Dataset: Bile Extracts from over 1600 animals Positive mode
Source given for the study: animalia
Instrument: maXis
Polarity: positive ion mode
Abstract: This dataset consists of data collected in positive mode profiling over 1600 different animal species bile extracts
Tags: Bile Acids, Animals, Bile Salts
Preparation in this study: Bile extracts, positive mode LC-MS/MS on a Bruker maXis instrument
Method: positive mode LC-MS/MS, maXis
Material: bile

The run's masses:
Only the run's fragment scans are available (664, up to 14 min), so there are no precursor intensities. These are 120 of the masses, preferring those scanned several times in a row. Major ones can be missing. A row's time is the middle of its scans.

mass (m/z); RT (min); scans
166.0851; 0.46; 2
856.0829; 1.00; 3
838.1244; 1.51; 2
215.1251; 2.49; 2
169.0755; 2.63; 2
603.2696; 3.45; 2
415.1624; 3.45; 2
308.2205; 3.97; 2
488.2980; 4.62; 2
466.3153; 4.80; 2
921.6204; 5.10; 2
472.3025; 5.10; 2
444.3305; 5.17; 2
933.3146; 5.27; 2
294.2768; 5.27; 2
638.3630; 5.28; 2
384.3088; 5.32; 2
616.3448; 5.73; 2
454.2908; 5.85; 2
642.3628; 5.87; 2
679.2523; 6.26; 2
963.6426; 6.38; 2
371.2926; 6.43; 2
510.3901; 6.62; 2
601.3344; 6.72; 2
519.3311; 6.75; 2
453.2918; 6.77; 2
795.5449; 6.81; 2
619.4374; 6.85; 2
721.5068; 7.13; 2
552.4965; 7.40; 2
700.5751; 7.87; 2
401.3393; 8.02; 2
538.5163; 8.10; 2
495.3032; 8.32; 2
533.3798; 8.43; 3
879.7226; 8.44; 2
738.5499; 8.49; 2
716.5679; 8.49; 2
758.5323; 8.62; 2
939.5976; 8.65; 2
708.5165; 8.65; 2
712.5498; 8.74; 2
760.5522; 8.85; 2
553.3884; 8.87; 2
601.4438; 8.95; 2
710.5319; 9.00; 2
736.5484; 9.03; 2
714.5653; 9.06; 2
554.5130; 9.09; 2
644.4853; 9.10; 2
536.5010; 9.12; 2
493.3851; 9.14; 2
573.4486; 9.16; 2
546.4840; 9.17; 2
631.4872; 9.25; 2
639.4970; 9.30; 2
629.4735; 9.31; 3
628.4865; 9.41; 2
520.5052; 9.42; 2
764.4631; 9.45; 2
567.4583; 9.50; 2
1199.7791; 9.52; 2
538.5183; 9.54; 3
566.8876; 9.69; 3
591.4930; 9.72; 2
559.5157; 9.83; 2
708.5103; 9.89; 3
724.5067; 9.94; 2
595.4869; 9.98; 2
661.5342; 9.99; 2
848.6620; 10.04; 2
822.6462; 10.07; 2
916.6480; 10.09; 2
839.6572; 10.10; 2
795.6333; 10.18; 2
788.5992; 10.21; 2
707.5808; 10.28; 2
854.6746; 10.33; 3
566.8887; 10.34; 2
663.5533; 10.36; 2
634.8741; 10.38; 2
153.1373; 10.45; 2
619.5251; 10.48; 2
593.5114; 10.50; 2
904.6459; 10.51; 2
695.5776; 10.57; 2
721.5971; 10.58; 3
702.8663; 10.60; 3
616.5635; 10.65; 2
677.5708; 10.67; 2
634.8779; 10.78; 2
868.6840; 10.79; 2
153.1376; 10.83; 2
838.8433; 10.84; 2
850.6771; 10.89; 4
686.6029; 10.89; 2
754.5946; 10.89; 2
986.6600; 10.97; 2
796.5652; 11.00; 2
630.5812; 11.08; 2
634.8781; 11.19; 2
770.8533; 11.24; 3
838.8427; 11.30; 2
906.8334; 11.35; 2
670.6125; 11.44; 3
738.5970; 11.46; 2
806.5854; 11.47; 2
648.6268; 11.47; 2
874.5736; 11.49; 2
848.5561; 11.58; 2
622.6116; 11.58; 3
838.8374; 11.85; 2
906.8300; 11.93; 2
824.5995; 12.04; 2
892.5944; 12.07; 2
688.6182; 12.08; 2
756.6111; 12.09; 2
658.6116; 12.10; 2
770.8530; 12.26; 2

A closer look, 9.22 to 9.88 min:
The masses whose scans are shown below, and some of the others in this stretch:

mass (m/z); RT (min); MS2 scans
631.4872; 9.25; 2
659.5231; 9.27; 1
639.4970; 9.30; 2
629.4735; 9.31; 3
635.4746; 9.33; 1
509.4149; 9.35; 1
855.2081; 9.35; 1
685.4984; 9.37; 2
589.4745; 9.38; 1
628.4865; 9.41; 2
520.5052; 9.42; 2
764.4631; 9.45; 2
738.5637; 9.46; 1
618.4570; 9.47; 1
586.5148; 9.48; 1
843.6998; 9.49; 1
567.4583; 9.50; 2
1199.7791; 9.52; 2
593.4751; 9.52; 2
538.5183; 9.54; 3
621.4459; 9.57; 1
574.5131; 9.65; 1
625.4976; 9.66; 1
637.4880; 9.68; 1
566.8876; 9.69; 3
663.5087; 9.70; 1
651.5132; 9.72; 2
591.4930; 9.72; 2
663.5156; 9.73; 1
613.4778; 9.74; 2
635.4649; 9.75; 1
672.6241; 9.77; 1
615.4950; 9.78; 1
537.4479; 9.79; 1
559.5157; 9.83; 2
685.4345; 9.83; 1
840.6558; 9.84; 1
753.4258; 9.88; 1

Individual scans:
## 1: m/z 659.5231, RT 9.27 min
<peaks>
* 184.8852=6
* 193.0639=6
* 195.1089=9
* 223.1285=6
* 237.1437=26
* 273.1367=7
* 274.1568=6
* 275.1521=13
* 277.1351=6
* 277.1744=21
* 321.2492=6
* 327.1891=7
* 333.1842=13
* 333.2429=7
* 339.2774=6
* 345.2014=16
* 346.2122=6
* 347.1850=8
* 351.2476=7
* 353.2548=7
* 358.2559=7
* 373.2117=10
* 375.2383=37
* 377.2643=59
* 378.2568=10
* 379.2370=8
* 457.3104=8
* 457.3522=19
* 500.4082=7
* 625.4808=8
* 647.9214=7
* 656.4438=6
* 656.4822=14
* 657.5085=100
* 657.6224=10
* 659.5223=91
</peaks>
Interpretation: Tentative composition C39H72NaO6+. A better scan would help confirm this.

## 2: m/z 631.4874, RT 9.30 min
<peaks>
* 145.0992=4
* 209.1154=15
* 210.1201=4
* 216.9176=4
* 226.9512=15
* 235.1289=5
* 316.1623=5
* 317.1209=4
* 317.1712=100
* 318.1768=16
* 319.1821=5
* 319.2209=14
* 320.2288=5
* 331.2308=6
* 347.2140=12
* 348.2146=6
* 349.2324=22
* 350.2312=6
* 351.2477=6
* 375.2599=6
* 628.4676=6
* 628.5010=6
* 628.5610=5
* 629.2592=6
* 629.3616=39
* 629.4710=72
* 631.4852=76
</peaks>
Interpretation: The ion is C37H68NaO6+. A better scan would help confirm this.

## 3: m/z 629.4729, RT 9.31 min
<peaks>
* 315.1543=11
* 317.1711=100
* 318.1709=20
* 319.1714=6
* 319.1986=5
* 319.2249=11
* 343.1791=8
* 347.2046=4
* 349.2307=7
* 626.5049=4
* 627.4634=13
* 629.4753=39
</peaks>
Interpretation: Tentative composition C37H66NaO6+. A better scan would help confirm this. Estimated probability 0.61.
Assigned peaks:
  315.1543 = C17H24NaO4+
  349.2307 = C19H34NaO4+
  629.4753 = C37H66NaO6+ precursor

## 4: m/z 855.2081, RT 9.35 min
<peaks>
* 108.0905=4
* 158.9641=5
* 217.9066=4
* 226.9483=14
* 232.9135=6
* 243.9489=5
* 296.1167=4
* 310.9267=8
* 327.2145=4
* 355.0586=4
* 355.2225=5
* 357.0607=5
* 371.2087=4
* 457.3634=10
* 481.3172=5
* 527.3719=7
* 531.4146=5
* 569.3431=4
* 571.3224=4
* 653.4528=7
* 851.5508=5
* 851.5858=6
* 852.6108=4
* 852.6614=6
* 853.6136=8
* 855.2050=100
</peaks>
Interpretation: Tentative composition C42H40NaO18+. A better scan would help confirm this.

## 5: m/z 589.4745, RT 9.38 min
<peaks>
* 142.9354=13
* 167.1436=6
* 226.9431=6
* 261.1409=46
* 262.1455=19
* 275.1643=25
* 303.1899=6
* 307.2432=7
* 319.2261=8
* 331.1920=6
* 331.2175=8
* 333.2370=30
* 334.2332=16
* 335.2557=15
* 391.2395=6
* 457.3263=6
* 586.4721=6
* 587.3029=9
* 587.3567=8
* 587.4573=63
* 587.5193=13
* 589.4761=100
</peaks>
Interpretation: Tentative composition C35H66NaO5+. A better scan would help confirm this.

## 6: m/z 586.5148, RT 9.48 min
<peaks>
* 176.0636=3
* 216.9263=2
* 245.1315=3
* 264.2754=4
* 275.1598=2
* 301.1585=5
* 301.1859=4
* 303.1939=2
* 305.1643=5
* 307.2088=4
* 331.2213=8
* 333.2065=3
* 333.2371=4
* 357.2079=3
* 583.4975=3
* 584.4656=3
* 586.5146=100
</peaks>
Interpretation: Tentative composition C38H68NO3+. A better scan would help confirm this.

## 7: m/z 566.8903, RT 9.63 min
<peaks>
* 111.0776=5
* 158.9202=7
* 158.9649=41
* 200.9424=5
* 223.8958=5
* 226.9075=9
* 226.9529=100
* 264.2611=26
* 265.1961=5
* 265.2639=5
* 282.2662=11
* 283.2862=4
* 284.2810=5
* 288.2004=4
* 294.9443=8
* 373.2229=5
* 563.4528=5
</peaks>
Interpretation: Likely salt cluster ion. Estimated probability 0.57.

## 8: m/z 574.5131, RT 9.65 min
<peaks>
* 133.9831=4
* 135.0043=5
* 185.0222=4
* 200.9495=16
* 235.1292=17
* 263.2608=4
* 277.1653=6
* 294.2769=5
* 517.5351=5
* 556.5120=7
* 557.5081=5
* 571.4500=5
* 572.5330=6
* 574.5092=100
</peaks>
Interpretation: Tentative composition C35H69NNaO3+. This ion alone may not settle the call.

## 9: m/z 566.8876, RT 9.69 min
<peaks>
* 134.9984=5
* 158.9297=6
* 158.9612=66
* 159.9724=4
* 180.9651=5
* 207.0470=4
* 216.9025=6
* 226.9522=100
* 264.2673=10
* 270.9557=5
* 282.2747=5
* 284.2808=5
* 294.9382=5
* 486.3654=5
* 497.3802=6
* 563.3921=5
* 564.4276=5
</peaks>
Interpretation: Likely salt cluster ion. Estimated probability 0.80.

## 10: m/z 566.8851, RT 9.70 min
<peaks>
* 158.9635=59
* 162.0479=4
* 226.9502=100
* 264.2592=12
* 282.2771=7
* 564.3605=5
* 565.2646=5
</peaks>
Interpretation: Likely salt cluster ion. Estimated probability 0.80.

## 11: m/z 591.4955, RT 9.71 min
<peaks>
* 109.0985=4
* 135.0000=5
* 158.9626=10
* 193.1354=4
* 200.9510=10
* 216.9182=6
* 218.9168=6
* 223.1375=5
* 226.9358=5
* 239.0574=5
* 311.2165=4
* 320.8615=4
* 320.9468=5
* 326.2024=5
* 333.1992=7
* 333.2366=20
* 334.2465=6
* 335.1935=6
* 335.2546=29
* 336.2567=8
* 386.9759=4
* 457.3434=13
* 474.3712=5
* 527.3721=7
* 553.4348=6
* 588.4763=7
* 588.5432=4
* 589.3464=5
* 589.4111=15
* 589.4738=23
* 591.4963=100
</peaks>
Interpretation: Tentative composition C37H67O5+.

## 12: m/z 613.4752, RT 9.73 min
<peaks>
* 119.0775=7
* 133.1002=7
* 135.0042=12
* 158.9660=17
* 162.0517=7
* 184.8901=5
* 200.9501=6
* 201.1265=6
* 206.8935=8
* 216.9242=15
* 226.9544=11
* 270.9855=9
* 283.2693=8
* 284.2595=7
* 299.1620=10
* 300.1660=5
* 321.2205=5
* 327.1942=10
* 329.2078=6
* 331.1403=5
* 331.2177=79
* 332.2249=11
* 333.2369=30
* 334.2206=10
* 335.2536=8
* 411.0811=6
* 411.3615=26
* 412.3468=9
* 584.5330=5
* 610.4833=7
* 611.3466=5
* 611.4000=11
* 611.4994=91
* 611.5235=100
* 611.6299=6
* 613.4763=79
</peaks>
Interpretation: Tentative composition C37H66NaO5+. This ion alone may not settle the call. Much of the strong signal is not assigned to this ion.

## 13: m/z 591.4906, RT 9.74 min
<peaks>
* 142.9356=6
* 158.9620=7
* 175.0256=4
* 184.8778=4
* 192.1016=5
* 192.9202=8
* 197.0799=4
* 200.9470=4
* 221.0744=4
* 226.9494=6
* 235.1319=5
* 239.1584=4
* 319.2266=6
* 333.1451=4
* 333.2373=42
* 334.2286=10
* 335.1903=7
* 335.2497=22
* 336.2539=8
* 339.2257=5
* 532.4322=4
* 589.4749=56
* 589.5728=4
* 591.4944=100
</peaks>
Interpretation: Tentative composition C37H67O5+. A better scan would help confirm this. Much of the strong signal is not assigned to this ion.

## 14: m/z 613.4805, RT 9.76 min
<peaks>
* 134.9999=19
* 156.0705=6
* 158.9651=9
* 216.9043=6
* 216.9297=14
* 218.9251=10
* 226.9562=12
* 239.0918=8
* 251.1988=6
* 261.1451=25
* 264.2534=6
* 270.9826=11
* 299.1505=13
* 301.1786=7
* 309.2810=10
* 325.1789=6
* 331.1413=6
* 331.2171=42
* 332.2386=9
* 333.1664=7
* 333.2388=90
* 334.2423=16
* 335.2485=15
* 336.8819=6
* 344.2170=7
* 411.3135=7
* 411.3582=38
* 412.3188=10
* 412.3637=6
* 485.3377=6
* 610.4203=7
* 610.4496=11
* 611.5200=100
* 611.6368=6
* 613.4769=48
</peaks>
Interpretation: Tentative composition C37H66NaO5+. This ion alone may not settle the call. Much of the strong signal is not assigned to this ion.

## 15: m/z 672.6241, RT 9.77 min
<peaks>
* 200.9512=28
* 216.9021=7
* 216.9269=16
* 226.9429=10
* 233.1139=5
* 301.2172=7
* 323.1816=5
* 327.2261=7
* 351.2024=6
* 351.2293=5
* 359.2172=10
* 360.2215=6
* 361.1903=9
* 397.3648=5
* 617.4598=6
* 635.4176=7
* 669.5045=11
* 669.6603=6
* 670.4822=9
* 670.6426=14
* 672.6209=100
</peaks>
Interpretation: Likely inorganic or metal-containing ion. A better scan would help confirm this. Estimated probability 0.73.

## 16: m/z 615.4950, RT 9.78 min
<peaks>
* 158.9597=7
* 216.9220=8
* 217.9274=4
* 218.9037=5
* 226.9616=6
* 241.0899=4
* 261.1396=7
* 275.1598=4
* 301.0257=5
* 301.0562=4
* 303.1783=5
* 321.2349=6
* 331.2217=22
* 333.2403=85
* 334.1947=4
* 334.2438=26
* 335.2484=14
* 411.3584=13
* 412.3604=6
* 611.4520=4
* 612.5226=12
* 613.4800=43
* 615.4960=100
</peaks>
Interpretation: Likely formula C39H66O5 ([M+H]+, ion C39H67O5+).

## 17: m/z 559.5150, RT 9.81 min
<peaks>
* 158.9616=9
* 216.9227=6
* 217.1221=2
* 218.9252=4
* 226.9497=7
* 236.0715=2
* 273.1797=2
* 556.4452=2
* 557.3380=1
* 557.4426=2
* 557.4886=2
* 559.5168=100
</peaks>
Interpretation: Likely inorganic or metal-containing ion. Estimated probability 0.80.

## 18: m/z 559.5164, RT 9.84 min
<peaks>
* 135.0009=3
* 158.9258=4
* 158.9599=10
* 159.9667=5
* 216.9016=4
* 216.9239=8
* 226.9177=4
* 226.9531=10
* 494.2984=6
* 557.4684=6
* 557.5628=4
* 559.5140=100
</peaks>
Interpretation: Likely inorganic or metal-containing ion. A better scan would help confirm this. Estimated probability 0.77.

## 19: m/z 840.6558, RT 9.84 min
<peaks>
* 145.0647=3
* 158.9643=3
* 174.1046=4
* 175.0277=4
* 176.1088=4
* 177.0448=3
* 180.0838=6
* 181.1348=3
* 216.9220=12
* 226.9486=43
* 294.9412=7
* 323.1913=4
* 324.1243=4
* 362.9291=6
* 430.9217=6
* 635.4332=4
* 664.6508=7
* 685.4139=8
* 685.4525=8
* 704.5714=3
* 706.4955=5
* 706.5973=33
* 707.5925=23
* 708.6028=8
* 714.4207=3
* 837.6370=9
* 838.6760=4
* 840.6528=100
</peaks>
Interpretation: Tentative composition C48H90NO10+. A better scan would help confirm this.

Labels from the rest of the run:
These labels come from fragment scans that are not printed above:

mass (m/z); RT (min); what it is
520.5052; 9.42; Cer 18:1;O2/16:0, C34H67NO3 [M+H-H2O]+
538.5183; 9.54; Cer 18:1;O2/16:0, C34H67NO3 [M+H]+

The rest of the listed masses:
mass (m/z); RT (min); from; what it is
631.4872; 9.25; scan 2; probably C37H68NaO6+
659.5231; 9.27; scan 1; tentatively C39H72NaO6+
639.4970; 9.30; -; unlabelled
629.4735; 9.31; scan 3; tentatively C37H66NaO6+
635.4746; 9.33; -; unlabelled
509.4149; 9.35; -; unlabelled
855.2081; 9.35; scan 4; tentatively C42H40NaO18+
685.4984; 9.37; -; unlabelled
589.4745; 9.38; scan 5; tentatively C35H66NaO5+
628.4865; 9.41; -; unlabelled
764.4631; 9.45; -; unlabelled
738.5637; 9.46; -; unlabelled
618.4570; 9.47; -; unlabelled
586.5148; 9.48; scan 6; tentatively C38H68NO3+
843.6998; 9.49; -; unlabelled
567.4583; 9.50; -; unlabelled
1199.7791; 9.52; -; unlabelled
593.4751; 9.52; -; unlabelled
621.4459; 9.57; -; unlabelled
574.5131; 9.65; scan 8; tentatively C35H69NNaO3+
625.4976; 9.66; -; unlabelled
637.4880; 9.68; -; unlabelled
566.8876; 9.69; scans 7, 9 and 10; probably a salt cluster ion
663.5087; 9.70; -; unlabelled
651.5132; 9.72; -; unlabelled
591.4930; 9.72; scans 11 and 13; tentatively C37H67O5+
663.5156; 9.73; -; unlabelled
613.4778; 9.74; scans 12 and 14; tentatively C37H66NaO5+ (the spectrum may be mixed)
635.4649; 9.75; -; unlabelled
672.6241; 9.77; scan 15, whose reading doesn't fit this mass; unlabelled
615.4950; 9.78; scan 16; probably C39H66O5 [M+H]+
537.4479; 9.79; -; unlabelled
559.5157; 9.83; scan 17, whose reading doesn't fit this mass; unlabelled
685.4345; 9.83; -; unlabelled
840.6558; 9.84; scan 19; tentatively C48H90NO10+
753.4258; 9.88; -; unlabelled